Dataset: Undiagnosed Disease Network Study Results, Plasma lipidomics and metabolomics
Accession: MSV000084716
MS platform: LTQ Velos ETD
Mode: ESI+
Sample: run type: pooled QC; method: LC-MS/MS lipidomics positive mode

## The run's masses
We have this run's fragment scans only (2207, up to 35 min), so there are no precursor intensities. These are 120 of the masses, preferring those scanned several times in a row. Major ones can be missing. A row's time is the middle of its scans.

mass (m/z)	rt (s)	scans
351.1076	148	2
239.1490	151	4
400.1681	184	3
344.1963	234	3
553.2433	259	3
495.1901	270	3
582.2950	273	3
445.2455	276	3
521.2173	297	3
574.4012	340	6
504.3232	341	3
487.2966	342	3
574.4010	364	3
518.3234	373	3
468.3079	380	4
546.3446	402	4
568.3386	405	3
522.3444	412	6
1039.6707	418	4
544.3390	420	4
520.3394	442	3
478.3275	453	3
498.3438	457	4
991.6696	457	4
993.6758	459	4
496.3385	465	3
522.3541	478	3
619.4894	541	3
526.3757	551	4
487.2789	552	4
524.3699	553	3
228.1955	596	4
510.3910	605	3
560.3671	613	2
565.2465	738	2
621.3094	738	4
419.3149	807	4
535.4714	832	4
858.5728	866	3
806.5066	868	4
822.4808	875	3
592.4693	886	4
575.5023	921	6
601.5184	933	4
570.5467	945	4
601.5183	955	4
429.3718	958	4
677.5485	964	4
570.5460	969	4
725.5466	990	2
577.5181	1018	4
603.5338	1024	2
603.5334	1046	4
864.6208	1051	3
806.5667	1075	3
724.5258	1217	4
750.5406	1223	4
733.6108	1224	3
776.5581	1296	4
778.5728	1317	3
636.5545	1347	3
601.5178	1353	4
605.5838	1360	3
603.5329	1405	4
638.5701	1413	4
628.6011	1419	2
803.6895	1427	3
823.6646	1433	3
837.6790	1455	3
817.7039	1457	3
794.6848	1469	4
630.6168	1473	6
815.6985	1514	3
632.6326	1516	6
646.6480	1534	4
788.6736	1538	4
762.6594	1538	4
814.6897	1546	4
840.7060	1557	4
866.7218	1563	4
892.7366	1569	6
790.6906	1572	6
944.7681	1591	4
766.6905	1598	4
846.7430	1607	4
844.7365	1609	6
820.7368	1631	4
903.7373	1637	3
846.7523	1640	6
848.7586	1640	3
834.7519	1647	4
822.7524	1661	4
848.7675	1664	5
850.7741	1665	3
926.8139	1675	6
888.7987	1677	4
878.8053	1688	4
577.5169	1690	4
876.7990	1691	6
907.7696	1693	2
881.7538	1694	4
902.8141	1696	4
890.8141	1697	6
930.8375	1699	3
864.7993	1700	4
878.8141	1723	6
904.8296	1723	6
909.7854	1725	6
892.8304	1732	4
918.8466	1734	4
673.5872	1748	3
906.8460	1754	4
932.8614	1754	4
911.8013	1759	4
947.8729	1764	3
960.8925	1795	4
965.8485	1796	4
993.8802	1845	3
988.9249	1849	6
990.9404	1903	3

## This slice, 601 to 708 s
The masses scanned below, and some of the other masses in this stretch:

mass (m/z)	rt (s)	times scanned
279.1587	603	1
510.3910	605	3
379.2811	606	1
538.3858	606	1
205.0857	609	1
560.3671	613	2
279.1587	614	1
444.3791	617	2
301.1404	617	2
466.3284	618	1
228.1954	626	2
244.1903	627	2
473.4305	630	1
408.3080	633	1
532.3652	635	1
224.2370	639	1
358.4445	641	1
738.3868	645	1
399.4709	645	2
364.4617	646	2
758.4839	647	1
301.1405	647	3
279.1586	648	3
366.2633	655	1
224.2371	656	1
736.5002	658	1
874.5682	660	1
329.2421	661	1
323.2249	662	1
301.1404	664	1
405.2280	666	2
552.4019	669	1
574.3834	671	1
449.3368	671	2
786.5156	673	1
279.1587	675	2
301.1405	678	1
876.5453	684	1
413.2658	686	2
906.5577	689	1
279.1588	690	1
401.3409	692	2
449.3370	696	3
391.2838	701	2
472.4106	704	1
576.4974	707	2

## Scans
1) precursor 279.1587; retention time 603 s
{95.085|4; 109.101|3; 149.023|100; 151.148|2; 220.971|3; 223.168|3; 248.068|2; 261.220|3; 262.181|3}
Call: [M+H]+ of C16H22O4; a weak lead is Dibutyl phthalate, CCCCOC(=O)c1ccccc1C(=O)OCCCC or something close to it. Class: Benzene and substituted derivatives.

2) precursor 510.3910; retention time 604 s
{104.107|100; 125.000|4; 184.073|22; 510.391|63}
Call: Probably LPC O-18:0, C26H56NO6P, as [M+H]+.

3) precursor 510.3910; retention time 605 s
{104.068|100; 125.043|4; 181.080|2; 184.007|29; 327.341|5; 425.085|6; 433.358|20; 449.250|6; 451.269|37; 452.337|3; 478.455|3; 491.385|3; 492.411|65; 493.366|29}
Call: Best ion formula, uncertain: C26H57NO6P+.

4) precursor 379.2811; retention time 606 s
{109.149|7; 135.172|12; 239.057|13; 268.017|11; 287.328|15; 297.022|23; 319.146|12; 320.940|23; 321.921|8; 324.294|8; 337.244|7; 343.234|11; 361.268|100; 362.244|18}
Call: Best ion formula, uncertain: C21H40NaO4+. This ion alone may not settle the call.

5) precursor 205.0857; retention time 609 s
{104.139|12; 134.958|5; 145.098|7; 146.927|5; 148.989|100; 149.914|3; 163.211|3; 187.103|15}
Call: Best ion formula, uncertain: C12H13O3+. This scan alone may not settle the call. Much of the strong signal is not assigned to this ion.

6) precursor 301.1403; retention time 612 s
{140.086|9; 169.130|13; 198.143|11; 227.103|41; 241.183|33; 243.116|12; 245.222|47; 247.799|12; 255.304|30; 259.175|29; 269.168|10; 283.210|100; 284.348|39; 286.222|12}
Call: Best ion formula, uncertain: C16H22NaO4+. This scan alone may not settle the call. Much of the strong signal is not assigned to this ion.

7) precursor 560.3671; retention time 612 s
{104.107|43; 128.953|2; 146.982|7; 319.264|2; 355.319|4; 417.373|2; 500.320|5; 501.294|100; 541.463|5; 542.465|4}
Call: C27H56NNaO7P+; most likely C27H56NO7P as [M+Na]+. No structure assigned. Class: Glycerophospholipids.

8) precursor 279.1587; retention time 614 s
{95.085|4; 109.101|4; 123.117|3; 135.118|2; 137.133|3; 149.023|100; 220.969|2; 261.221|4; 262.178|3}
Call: [M+H]+ of C16H22O4; a weak lead is Dibutyl phthalate, CCCCOC(=O)c1ccccc1C(=O)OCCCC or something close to it. Class: Benzene and substituted derivatives.

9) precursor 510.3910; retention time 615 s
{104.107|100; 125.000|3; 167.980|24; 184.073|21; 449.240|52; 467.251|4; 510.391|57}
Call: Assigned product ions: 184.073 C5H15NO4P+, 104.107 C5H14NO+. Tentatively the lipid LPC O-18:0 (C26H56NO6P, [M+H]+).

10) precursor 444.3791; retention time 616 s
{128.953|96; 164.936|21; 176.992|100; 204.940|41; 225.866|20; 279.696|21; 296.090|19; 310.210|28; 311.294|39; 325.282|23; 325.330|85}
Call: Reads as siloxane background ion. This scan alone may not settle the call.

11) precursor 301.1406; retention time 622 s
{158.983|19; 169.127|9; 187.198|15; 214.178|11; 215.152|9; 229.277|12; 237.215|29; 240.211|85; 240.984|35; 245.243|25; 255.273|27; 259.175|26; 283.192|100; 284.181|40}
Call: Best ion formula, uncertain: C16H22NaO4+. This scan alone may not settle the call. Much of the strong signal is not assigned to this ion.

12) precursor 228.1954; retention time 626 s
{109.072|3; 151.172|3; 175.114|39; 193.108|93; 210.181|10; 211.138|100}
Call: Best ion formula, uncertain: C13H26NO2+. This scan alone may not settle the call. Much of the strong signal is not assigned to this ion.

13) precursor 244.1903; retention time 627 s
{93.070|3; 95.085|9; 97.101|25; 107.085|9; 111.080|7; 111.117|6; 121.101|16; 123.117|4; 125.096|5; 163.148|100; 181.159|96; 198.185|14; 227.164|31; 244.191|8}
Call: Composition C13H26NO3+; not identified further.

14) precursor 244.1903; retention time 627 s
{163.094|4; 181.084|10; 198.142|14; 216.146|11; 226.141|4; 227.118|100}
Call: Composition C13H26NO3+; not identified further. This scan alone may not settle the call. Much of the strong signal is not assigned to this ion.

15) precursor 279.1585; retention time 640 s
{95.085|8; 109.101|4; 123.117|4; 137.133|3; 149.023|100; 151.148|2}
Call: [M+H]+ of C16H22O4; a weak lead is Dibutyl phthalate, CCCCOC(=O)c1ccccc1C(=O)OCCCC or something close to it.

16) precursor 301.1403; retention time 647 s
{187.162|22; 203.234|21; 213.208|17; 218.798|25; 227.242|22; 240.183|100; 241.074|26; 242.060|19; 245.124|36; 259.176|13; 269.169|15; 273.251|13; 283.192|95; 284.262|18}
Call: Best ion formula, uncertain: C16H22NaO4+. This scan alone may not settle the call. Much of the strong signal is not assigned to this ion.

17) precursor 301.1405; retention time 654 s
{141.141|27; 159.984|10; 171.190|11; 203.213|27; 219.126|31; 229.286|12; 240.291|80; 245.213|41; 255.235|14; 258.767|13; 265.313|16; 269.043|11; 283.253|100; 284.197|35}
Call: Best ion formula, uncertain: C16H22NaO4+. This scan alone may not settle the call. Much of the strong signal is not assigned to this ion.

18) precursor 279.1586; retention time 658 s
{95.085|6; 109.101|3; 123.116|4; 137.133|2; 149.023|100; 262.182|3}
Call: [M+H]+ of C16H22O4; a weak lead is Dibutyl phthalate, CCCCOC(=O)c1ccccc1C(=O)OCCCC or something close to it.

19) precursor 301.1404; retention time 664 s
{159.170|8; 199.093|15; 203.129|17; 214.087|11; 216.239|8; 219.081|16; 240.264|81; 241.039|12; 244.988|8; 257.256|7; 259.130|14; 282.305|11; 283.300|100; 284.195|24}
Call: Best ion formula, uncertain: C16H22NaO4+. This scan alone may not settle the call. Much of the strong signal is not assigned to this ion.

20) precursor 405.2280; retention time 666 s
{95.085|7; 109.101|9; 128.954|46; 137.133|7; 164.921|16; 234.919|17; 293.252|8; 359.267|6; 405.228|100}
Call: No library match. No confident formula. Low-mass fragments fit 137.133 C10H17+, 109.101 C8H13+, 95.085 C7H11+.

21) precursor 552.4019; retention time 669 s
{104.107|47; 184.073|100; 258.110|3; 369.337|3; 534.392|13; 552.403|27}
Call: Fragment formulas: 534.392 C28H57NO6P+, 184.073 C5H15NO4P+, 104.107 C5H14NO+. Lipid: LPC 20:0 (C28H58NO7P, [M+H]+).

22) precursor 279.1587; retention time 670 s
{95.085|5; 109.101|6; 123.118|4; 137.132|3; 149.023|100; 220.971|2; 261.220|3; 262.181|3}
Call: Fragments: 149.023 C8H5O3+, 109.101 C8H13+, 95.085 C7H11+. [M+H]+ of C16H22O4; a weak lead is Dibutyl phthalate, CCCCOC(=O)c1ccccc1C(=O)OCCCC or something close to it. Class: Benzene and substituted derivatives.

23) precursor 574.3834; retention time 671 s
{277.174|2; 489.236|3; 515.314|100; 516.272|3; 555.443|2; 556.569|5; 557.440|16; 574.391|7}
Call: Appears at about the same time as scan 21, and together they fit one molecule, C28H58NO7P, as [M+H]+ there and [M+Na]+ here. So this ion is probably C28H58NNaO7P+.

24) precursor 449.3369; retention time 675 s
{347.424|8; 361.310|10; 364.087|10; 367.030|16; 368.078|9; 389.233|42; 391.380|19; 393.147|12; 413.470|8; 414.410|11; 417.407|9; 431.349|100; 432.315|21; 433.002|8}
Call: Best ion formula, uncertain: C26H45N2O4+. This scan alone may not settle the call. Much of the strong signal is not assigned to this ion.

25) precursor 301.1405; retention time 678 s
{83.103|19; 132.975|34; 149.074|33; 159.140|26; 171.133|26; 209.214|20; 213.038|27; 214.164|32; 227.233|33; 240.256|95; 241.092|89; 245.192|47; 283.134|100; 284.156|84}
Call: Best ion formula, uncertain: C16H22NaO4+. This scan alone may not settle the call. Much of the strong signal is not assigned to this ion.

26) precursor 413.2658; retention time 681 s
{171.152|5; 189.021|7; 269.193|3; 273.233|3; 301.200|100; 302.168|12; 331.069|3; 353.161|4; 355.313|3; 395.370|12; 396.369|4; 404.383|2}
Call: Best ion formula, uncertain: C24H38NaO4+. This scan alone may not settle the call. Much of the strong signal is not assigned to this ion.

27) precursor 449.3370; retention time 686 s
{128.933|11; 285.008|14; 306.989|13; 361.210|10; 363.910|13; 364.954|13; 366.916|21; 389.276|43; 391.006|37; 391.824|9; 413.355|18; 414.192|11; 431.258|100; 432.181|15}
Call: Best ion formula, uncertain: C26H45N2O4+. This scan alone may not settle the call. Much of the strong signal is not assigned to this ion.

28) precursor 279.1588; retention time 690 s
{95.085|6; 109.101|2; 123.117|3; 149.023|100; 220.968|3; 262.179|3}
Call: C16H23O4+; most likely C16H22O4 as [M+H]+. No structure assigned.

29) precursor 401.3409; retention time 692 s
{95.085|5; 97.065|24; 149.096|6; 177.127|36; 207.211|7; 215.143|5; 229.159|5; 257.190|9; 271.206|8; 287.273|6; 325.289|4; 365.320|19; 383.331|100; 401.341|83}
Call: Tentative: 7-alpha-hydroxy-4-cholesten-3-one (C27H44O2, [M+H]+), C(CCC(C)C1CCC2C3C(O)CC4=CC(=O)CCC4(C)C3CCC12C)C(C)C, or a close isomer. The spectrum does not separate it from 7alpha-Hydroxy-4-cholesten-3-one (CC(C)CCCC(C)C1CCC2C3C(O)C=C4CC(=O)CCC4(C)C3CCC12C).

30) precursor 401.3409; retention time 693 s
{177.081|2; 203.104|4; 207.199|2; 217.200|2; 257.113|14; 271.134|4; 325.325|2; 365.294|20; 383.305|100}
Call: Composition C27H45O2+; not identified further. This scan alone may not settle the call. Much of the strong signal is not assigned to this ion.

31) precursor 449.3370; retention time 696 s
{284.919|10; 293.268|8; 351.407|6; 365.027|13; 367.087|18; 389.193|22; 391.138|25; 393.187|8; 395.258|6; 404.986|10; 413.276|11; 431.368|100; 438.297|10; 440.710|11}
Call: Best ion formula, uncertain: C26H45N2O4+. This scan alone may not settle the call. Much of the strong signal is not assigned to this ion.

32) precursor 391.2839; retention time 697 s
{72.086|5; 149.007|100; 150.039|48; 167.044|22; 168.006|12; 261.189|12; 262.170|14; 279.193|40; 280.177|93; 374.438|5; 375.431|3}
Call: Best ion formula, uncertain: C24H39O4+. This scan alone may not settle the call. Much of the strong signal is not assigned to this ion.

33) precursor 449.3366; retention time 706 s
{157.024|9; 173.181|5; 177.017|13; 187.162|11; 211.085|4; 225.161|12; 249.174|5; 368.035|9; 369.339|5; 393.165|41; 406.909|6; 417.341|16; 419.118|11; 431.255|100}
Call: Best ion formula, uncertain: C26H45N2O4+. This scan alone may not settle the call. Much of the strong signal is not assigned to this ion.

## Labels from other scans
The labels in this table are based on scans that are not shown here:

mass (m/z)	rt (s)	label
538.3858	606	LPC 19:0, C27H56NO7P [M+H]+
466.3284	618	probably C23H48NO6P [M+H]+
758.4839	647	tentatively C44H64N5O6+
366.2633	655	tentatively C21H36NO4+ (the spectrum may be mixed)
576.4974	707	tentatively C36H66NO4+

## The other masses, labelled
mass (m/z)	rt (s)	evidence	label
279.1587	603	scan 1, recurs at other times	tentatively Dibutyl phthalate or an isomer, C16H22O4 [M+H]+, usually a lab contaminant (perhaps background, or a peak's tail)
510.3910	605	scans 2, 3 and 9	likely LPC O-18:0, C26H56NO6P [M+H]+
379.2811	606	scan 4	tentatively C21H40NaO4+
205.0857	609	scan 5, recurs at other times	tentatively C12H13O3+ (the spectrum may be mixed) (perhaps background, or a peak's tail)
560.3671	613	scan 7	probably C27H56NO7P [M+Na]+
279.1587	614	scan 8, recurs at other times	tentatively Dibutyl phthalate or an isomer, C16H22O4 [M+H]+, usually a lab contaminant (perhaps background, or a peak's tail)
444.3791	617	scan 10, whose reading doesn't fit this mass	unknown
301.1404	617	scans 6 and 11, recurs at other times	tentatively C16H22NaO4+ (the spectrum may be mixed) (perhaps background, or a peak's tail)
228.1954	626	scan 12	tentatively C13H26NO2+ (the spectrum may be mixed)
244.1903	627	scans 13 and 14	C13H26NO3+
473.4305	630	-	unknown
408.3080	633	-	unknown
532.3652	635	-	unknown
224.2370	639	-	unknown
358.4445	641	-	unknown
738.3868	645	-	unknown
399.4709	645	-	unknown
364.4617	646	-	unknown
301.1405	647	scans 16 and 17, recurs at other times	tentatively C16H22NaO4+ (the spectrum may be mixed) (perhaps background, or a peak's tail)
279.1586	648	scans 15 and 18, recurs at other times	tentatively Dibutyl phthalate or an isomer, C16H22O4 [M+H]+, usually a lab contaminant (perhaps background, or a peak's tail)
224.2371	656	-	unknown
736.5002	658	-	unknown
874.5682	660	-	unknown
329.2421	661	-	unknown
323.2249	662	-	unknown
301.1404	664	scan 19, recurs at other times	tentatively C16H22NaO4+ (the spectrum may be mixed) (perhaps background, or a peak's tail)
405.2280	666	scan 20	unknown
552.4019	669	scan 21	LPC 20:0, C28H58NO7P [M+H]+
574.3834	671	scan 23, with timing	probably [M+Na]+ of the molecule that gives 552.4019 (LPC 20:0)
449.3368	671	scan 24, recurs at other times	tentatively C26H45N2O4+ (the spectrum may be mixed) (perhaps background, or a peak's tail)
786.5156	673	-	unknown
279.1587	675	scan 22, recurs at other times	tentatively Dibutyl phthalate or an isomer, C16H22O4 [M+H]+, usually a lab contaminant (perhaps background, or a peak's tail)
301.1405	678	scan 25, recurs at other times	tentatively C16H22NaO4+ (the spectrum may be mixed) (perhaps background, or a peak's tail)
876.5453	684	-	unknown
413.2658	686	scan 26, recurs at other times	tentatively C24H38NaO4+ (the spectrum may be mixed) (perhaps background, or a peak's tail)
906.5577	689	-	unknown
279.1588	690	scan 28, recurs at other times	probably C16H22O4 [M+H]+ (perhaps background, or a peak's tail)
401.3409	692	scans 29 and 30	tentatively 7-alpha-hydroxy-4-cholesten-3-one or an isomer, C27H44O2 [M+H]+
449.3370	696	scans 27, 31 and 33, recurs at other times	tentatively C26H45N2O4+ (the spectrum may be mixed) (perhaps background, or a peak's tail)
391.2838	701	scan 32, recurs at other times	tentatively C24H39O4+ (the spectrum may be mixed) (perhaps background, or a peak's tail)
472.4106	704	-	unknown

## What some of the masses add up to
- At 669 s, 2 masses probably come from one molecule, LPC 20:0 (C28H58NO7P): 552.4019 [M+H]+ and 574.3834 [M+Na]+.